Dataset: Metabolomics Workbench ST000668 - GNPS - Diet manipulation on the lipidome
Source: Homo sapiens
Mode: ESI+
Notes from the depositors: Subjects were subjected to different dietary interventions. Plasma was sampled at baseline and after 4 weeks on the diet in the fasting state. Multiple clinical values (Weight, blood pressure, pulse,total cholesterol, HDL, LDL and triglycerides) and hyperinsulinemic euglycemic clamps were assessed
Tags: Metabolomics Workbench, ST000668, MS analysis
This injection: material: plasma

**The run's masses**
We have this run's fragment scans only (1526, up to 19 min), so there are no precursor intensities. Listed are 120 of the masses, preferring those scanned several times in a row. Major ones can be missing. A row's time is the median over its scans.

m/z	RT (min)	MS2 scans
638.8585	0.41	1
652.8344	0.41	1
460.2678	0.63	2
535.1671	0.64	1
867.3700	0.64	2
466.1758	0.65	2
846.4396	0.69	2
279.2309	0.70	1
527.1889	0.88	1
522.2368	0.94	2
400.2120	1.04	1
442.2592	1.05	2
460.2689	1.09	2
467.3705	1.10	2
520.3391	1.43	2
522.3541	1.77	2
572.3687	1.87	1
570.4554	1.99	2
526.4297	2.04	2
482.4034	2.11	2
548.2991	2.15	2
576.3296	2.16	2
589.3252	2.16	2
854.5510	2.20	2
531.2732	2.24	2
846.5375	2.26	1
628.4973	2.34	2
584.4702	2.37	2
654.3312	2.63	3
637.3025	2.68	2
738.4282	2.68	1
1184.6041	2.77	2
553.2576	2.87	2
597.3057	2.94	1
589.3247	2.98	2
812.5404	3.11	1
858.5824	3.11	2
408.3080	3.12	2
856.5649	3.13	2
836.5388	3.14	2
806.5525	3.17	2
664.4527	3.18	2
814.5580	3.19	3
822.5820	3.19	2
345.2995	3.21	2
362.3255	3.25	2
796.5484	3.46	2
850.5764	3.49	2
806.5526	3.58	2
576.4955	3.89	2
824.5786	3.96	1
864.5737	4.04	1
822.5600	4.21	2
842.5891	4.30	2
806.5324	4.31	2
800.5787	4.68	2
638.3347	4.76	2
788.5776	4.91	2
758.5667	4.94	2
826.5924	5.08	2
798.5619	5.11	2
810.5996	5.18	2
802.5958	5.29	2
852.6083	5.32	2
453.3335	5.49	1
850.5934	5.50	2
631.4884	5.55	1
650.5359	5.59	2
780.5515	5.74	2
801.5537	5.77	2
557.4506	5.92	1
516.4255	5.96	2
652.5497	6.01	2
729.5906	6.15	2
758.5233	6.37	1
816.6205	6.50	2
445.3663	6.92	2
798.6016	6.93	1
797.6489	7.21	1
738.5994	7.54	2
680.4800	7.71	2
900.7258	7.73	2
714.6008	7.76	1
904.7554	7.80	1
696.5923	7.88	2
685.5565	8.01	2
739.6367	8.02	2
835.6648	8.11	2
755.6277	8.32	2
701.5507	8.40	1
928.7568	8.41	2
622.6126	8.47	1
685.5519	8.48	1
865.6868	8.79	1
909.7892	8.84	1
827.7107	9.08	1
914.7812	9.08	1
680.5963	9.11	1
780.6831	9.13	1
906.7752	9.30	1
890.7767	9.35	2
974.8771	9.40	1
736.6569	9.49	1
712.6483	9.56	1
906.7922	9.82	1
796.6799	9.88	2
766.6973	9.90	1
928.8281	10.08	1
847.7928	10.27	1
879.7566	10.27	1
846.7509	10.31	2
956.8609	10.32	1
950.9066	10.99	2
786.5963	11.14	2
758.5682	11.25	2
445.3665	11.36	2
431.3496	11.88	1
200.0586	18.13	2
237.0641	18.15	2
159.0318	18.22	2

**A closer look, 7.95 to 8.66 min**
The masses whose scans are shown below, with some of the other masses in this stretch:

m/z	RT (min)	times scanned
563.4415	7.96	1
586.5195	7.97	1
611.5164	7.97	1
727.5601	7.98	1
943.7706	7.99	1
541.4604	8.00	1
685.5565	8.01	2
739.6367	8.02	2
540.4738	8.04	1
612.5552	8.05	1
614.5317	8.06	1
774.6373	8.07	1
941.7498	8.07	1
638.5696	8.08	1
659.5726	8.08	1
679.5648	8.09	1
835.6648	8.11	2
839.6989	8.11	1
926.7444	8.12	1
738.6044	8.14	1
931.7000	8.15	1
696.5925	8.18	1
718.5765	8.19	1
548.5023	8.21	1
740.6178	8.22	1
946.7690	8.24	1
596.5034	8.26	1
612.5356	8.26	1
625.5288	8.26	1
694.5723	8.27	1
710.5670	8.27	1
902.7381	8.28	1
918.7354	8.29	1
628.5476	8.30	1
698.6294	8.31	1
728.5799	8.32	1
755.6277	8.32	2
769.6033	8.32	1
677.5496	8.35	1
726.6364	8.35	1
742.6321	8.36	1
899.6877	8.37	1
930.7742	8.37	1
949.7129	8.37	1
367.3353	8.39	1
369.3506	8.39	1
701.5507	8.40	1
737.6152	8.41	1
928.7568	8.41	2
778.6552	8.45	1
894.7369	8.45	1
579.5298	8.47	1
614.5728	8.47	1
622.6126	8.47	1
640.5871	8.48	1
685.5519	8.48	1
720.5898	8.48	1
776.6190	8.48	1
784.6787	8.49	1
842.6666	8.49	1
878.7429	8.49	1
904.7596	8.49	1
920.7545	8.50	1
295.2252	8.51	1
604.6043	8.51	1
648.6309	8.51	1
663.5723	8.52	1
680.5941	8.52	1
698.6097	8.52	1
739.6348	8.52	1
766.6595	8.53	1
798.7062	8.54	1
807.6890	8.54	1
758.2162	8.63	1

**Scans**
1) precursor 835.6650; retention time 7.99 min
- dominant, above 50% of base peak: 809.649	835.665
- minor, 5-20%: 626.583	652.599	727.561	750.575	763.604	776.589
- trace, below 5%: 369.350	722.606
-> Likely formula C47H93N2O6P ([M+Na]+, ion C47H93N2NaO6P+). Estimated probability 0.93.
Peak assignments:
835.665: C47H93N2NaO6P+ (precursor)
776.589: C44H84NNaO6P+ (loss of C3H9N)
763.604: C43H85N2NaO5P+ (loss of C4H8O)
750.575: C42H82NNaO6P+ (loss of C5H11N)

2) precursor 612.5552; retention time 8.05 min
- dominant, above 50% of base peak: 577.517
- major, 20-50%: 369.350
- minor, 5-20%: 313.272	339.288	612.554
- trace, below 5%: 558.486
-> Likely formula C37H70O5 ([M+NH4]+, ion C37H74NO5+). Estimated probability 0.95.
Peak assignments:
612.554: C37H74NO5+ (precursor)
577.517: C37H69O4+ (loss of H2O + NH3)
339.288: C21H39O3+
313.272: C19H37O3+

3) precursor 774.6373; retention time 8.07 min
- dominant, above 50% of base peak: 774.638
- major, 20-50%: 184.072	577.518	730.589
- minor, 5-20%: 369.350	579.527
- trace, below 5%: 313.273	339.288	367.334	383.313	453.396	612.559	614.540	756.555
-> Lipid: PC O-36:1 (C44H88NO7P, [M+H]+).
Peak assignments:
774.638: C44H89NO7P+ (precursor)
577.518: C37H69O4+
383.313: C23H43O4+
369.350: C27H45+
367.334: C27H43+
339.288: C21H39O3+
313.273: C19H37O3+
184.072: C5H15NO4P+

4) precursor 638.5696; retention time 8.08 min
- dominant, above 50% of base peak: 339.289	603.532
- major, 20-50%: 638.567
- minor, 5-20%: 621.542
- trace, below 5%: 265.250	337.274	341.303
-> Level 3: DG 18:1_18:1 | C39H72O5 | [M+NH4]+.
Peak assignments:
638.567: C39H76NO5+ (precursor)
621.542: C39H73O5+ (loss of NH3)
603.532: C39H71O4+ (loss of H2O + NH3)
339.289: C21H39O3+

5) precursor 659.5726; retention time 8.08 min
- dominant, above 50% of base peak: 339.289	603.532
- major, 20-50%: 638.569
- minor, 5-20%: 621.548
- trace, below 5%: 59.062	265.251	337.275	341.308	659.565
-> Formula candidates: C41H75N2O4+, score 0.25.

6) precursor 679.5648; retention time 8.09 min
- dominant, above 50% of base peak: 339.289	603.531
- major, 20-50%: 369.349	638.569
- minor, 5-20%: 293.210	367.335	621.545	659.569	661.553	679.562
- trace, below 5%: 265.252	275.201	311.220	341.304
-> Best ion formula, uncertain: C45H75O4+. Estimated probability 0.59.
Peak assignments:
679.562: C45H75O4+ (precursor)
661.553: C45H73O3+ (loss of H2O)
603.531: C39H71O4+ (loss of C6H4)
369.349: C27H45+
367.335: C27H43+
339.289: C21H39O3+
293.210: C18H29O3+

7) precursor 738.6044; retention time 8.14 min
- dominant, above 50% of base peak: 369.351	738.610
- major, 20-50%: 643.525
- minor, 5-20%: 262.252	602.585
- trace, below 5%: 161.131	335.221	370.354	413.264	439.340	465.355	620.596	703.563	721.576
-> Formula candidates: C47H80NO5+, score 0.44.

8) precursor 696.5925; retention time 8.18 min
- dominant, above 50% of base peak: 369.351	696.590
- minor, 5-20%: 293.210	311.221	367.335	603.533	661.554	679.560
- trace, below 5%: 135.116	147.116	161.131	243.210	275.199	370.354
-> Likely formula C45H74O4 ([M+NH4]+, ion C45H78NO4+). Estimated probability 0.96.
Peak assignments:
696.590: C45H78NO4+ (precursor)
679.560: C45H75O4+ (loss of NH3)
661.554: C45H73O3+ (loss of H2O + NH3)
603.533: C39H71O4+ (loss of C6H7N)
369.351: C27H45+
367.335: C27H43+
311.221: C18H31O4+
293.210: C18H29O3+

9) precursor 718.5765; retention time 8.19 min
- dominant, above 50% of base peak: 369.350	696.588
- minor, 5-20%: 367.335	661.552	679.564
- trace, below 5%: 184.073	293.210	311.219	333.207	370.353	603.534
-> Best ion formula, uncertain: C45H77NNaO4+. Another ion of the same compound would help confirm this.

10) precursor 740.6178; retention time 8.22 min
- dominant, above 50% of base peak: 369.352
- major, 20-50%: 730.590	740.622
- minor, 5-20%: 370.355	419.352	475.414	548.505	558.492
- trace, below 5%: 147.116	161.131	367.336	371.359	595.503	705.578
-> Likely formula C47H78O5 ([M+NH4]+, ion C47H82NO5+). Estimated probability 0.76.
Peak assignments:
740.622: C47H82NO5+ (precursor)
548.505: C35H66NO3+
475.414: C31H55O3+
419.352: C27H47O3+
369.352: C27H45+

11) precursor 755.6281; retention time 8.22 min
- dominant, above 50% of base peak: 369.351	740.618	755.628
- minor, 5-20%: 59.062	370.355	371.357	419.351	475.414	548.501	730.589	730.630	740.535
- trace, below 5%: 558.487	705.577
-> Composition C47H83N2O5+; not identified further. Another ion of the same compound would help confirm this. Estimated probability 0.91.
Peak assignments:
755.628: C47H83N2O5+ (precursor)
558.487: C36H64NO3+
548.501: C35H66NO3+
475.414: C31H55O3+
419.351: C27H47O3+
369.351: C27H45+

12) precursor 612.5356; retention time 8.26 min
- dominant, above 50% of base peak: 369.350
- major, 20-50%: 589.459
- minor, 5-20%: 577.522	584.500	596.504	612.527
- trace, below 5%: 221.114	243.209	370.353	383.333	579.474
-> Formula candidates: C40H70NO3+, score 0.52. Assuming C40H70NO3+: fragment formulas: 596.504 C39H66NO3+, 584.500 C38H66NO3+, 369.350 C27H45+.

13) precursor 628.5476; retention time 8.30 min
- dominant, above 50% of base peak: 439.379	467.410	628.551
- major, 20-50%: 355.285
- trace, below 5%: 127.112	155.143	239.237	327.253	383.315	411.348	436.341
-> triacylglycerol; TG 34:0; C37H70O6; [M+NH4]+.
Peak assignments:
467.410: C29H55O4+
439.379: C27H51O4+
411.348: C25H47O4+
383.315: C23H43O4+
355.285: C21H39O4+

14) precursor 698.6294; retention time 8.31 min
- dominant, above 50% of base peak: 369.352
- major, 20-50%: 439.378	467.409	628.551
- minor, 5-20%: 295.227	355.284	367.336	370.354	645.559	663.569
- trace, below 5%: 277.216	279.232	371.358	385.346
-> Best ion formula, uncertain: C42H84NO6+. Estimated probability 0.79.
Peak assignments:
628.551: C37H74NO6+ (loss of C5H10)
467.409: C29H55O4+
439.378: C27H51O4+
369.352: C27H45+
367.336: C27H43+
355.284: C21H39O4+
295.227: C18H31O3+

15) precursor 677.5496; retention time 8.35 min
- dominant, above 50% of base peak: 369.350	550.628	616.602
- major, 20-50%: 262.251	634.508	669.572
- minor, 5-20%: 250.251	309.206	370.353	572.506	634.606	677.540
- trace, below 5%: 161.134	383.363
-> Best ion formula, uncertain: C45H73O4+. Another ion of the same compound would help confirm this. Some main peaks are unassigned, so the spectrum may be mixed.

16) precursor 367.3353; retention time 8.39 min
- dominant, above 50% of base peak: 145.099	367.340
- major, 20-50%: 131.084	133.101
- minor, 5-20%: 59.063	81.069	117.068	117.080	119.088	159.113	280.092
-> Fragments with one fitting formula: 133.101 C10H13+, 81.069 C6H9+.

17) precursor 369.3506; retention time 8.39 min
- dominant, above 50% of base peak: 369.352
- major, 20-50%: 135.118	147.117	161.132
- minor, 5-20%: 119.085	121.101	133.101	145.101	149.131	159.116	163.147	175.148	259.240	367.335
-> Composition C27H45+; not identified further. May be an in-source fragment. Estimated probability 1.00.
Peak assignments:
369.352: C27H45+ (precursor)
259.240: C19H31+
175.148: C13H19+
161.132: C12H17+
159.116: C12H15+
149.131: C11H17+
147.117: C11H15+
145.101: C11H13+
135.118: C10H15+
133.101: C10H13+
121.101: C9H13+
119.085: C9H11+

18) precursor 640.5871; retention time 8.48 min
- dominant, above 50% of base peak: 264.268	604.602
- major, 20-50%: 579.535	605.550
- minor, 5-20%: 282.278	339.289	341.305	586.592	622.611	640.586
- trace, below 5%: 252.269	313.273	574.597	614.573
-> Composition C39H78NO5+; not identified further. Estimated probability 1.00.
Peak assignments:
640.586: C39H78NO5+ (precursor)
605.550: C39H73O4+ (loss of H2O + NH3)
579.535: C37H71O4+ (loss of C2H7NO)
341.305: C21H41O3+
339.289: C21H39O3+
282.278: C18H36NO+
264.268: C18H34N+
252.269: C17H34N+

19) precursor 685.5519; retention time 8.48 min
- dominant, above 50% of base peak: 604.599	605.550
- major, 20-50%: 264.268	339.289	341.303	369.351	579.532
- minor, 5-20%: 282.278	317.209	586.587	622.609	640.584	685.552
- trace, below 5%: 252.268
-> Composition C45H74NaO3+; not identified further. Another ion of the same compound would help confirm this. Some main peaks are unassigned, so the spectrum may be mixed.

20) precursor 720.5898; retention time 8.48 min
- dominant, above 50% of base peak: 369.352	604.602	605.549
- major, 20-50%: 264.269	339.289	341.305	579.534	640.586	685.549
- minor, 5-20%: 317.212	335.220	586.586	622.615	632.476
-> Best ion formula, uncertain: C45H79NNaO4+. Another ion of the same compound would help confirm this. Estimated probability 0.85.
Peak assignments:
369.352: C27H45+
341.305: C21H41O3+
339.289: C21H39O3+
317.212: C20H29O3+
264.269: C18H34N+

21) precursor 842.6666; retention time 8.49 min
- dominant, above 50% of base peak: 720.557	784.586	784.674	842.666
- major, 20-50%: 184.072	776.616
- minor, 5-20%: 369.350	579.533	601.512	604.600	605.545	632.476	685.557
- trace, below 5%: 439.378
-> Best ion formula, uncertain: C48H93NO8P+. A better scan would help confirm this. Estimated probability 0.80.
Peak assignments:
842.666: C48H93NO8P+ (precursor)
784.586: C44H83NO8P+ (loss of C4H10)
776.616: C43H87NO8P+ (loss of C5H6)
604.600: C40H78NO2+
579.533: C37H71O4+
439.378: C27H51O4+
369.350: C27H45+
184.072: C5H15NO4P+

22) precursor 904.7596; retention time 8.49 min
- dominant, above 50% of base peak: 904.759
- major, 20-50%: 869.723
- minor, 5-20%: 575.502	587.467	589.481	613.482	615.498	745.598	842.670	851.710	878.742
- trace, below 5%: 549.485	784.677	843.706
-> Composition C55H102NO8+; not identified further. Estimated probability 0.98.
Peak assignments:
904.759: C55H102NO8+ (precursor)
878.742: C53H100NO8+ (loss of C2H2)
869.723: C55H97O7+ (loss of H2O + NH3)
851.710: C55H95O6+ (loss of 2 H2O + NH3)
843.706: C53H95O7+ (loss of C2H7NO)
745.598: C46H81O7+
615.498: C39H67O5+
589.481: C37H65O5+
587.467: C37H63O5+
575.502: C37H67O4+
549.485: C35H65O4+

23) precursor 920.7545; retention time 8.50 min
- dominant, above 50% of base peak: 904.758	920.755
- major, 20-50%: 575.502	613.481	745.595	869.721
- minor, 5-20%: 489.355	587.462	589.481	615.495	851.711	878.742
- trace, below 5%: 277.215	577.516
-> Best ion formula, uncertain: C55H102NO9+.

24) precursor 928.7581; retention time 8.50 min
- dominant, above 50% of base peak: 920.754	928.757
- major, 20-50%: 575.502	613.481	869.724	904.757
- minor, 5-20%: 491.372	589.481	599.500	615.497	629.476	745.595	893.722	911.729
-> Best ion formula, uncertain: C57H102NO8+. A better scan would help confirm this. Estimated probability 0.88.
Peak assignments:
928.757: C57H102NO8+ (precursor)
911.729: C57H99O8+ (loss of NH3)
893.722: C57H97O7+ (loss of H2O + NH3)
869.724: C55H97O7+ (loss of C2H5NO)
745.595: C46H81O7+
629.476: C39H65O6+
615.497: C39H67O5+
613.481: C39H65O5+
599.500: C39H67O4+
589.481: C37H65O5+
575.502: C37H67O4+
491.372: C30H51O5+

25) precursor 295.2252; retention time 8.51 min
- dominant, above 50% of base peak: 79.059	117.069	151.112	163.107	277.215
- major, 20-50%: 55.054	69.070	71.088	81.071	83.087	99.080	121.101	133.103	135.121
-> Likely formula C18H30O3 ([M+H]+, ion C18H31O3+). Estimated probability 0.71.
Peak assignments:
277.215: C18H29O2+ (loss of H2O)
151.112: C10H15O+
121.101: C9H13+
117.069: C9H9+
99.080: C6H11O+
69.070: C5H9+
55.054: C4H7+

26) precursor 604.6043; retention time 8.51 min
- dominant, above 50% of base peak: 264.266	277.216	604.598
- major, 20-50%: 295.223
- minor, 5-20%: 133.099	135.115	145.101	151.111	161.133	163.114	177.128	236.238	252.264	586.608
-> Composition C40H78NO2+; not identified further. A better scan would help confirm this. Estimated probability 0.91.
Peak assignments:
604.598: C40H78NO2+ (precursor)
277.216: C18H29O2+
264.266: C18H34N+
236.238: C16H30N+
177.128: C12H17O+
161.133: C12H17+
151.111: C10H15O+
145.101: C11H13+

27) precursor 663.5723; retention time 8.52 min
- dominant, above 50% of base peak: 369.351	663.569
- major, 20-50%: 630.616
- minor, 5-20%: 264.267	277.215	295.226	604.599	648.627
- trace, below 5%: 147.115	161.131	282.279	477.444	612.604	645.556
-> Likely formula C45H74O3 ([M+H]+, ion C45H75O3+). Estimated probability 0.95.
Peak assignments:
663.569: C45H75O3+ (precursor)
369.351: C27H45+
295.226: C18H31O3+
277.215: C18H29O2+
Structure candidates for C45H74O3 [M+H]+, most likely first:
CCCCCc1oc(CCCCCCC(=O)OC2CCC3(C)C(=CCC4C3CCC3(C)C(C(C)CCCC(C)C)CCC43)C2)c(C)c1C 0.14
none of these 0.86

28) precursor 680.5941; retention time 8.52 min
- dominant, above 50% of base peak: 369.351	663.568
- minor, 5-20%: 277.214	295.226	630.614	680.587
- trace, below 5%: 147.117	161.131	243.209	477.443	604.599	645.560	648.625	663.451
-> Comes out with scan 27, and the two masses fit one molecule, C45H74O3, as [M+H]+ there and [M+NH4]+ here. The ion is then C45H78NO3+.
Peak assignments:
663.568: C45H75O3+ (loss of NH3)
477.443: C35H57+
369.351: C27H45+
295.226: C18H31O3+
277.214: C18H29O2+
161.131: C12H17+
Structure candidates for C45H74O3 [M+NH4]+, most likely first:
CCCCCc1oc(CCCCCCC(=O)OC2CCC3(C)C(=CCC4C3CCC3(C)C(C(C)CCCC(C)C)CCC43)C2)c(C)c1C 0.14
CCCc1oc(CCCCCCCCC(=O)OC2CCC3(C)C(=CCC4C3CCC3(C)C(C(C)CCCC(C)C)CCC43)C2)c(C)c1C 0.10
none of these 0.76

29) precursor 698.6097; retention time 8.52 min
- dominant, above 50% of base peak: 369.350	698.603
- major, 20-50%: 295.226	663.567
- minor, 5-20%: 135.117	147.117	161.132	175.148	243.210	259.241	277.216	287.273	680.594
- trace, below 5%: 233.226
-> Likely formula C45H76O4 ([M+NH4]+, ion C45H80NO4+). Estimated probability 0.96. Class: Steroids and steroid derivatives.
Peak assignments:
698.603: C45H80NO4+ (precursor)
680.594: C45H78NO3+ (loss of H2O)
663.567: C45H75O3+ (loss of H2O + NH3)
369.350: C27H45+
295.226: C18H31O3+
287.273: C21H35+
277.216: C18H29O2+
259.241: C19H31+
243.210: C18H27+
233.226: C17H29+
175.148: C13H19+
161.132: C12H17+
147.117: C11H15+
135.117: C10H15+

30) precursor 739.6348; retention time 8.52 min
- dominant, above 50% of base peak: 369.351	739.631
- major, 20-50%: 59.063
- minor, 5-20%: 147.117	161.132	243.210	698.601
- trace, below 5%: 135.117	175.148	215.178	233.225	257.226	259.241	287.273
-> Best ion formula, uncertain: C47H83N2O4+. Another ion of the same compound would help confirm this. Estimated probability 0.61.
Peak assignments:
739.631: C47H83N2O4+ (precursor)
369.351: C27H45+
287.273: C21H35+
259.241: C19H31+
243.210: C18H27+
175.148: C13H19+
161.132: C12H17+
147.117: C11H15+

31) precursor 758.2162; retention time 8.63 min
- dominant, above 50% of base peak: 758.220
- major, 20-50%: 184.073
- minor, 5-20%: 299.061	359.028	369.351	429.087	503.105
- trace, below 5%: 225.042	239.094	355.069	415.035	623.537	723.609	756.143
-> Likely siloxane background ion. Estimated probability 0.95.

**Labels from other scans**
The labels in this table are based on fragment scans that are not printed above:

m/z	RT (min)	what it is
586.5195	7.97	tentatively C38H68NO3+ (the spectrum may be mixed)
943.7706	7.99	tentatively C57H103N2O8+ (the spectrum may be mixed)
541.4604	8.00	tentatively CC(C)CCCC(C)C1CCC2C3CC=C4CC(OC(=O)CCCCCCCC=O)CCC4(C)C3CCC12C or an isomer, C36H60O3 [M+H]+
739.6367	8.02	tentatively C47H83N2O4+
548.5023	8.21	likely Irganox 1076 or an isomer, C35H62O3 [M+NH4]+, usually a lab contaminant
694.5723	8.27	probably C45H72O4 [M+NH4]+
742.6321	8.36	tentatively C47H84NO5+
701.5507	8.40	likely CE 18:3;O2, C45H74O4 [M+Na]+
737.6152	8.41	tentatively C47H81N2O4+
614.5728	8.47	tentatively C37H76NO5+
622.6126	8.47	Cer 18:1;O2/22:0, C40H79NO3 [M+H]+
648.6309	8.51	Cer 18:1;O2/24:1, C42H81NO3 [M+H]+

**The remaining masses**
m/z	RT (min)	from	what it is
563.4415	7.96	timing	probably [M+Na]+ of the molecule that gives 541.4604 (C36H60O3)
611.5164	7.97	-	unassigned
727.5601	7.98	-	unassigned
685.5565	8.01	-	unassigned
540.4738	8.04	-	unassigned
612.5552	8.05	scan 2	probably C37H70O5 [M+NH4]+
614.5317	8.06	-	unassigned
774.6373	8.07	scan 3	PC O-36:1, C44H88NO7P [M+H]+
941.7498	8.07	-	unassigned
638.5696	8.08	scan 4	DG 18:1_18:1, C39H72O5 [M+NH4]+
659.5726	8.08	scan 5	unassigned
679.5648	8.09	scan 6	tentatively C45H75O4+
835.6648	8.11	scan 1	probably C47H93N2O6P [M+Na]+
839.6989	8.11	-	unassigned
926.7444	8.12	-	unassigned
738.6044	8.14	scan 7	unassigned
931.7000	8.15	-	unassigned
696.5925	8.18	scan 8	probably C45H74O4 [M+NH4]+
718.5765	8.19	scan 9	tentatively C45H77NNaO4+
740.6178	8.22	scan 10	probably C47H78O5 [M+NH4]+
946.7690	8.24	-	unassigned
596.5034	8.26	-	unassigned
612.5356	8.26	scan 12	unassigned
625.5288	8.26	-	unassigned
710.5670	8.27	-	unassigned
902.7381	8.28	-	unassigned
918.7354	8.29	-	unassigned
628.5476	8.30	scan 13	TG 34:0, C37H70O6 [M+NH4]+
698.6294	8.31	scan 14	tentatively C42H84NO6+
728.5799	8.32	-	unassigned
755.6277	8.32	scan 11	probably C47H83N2O5+
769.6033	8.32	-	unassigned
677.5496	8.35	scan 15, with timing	probably [M+H]+ of the molecule that gives 694.5723 (C45H72O4)
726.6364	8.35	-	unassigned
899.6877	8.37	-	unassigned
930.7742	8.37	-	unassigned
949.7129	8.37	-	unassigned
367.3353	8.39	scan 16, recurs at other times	unassigned (perhaps background, or a peak's tail)
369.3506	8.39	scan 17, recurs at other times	C27H45+ (perhaps background, or a peak's tail)
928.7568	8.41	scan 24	tentatively C57H102NO8+
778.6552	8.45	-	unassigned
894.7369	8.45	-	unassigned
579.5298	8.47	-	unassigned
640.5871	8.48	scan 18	C39H78NO5+
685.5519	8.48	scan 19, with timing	probably [M+Na]+ of the molecule that gives 663.5723 (C45H74O3)
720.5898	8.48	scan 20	tentatively C45H79NNaO4+
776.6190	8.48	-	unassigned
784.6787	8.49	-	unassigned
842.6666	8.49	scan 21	tentatively C48H93NO8P+
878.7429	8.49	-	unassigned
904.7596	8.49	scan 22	C55H102NO8+
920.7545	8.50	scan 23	tentatively C55H102NO9+
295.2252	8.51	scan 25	probably C18H30O3 [M+H]+
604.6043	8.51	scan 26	probably C40H78NO2+
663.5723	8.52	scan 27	probably C45H74O3 [M+H]+
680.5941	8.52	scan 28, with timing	probably [M+NH4]+ of the molecule that gives 663.5723 (C45H74O3)
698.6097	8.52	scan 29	probably C45H76O4 [M+NH4]+
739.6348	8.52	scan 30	tentatively C47H83N2O4+
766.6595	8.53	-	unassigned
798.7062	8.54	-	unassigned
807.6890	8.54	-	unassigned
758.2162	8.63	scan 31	probably a siloxane background ion

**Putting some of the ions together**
- At 8.00 min, 2 masses probably come from one molecule, tentatively CC(C)CCCC(C)C1CCC2C3CC=C4CC(OC(=O)CCCCCCCC=O)CCC4(C)C3CCC12C or an isomer (C36H60O3): 541.4604 [M+H]+ and 563.4415 [M+Na]+.
- At 8.27 min, 2 masses probably come from one molecule, C45H72O4: 694.5723 [M+NH4]+ and 677.5496 [M+H]+.
- At 8.52 min, 3 masses probably come from one molecule, C45H74O3: 663.5723 [M+H]+, 685.5519 [M+Na]+ and 680.5941 [M+NH4]+.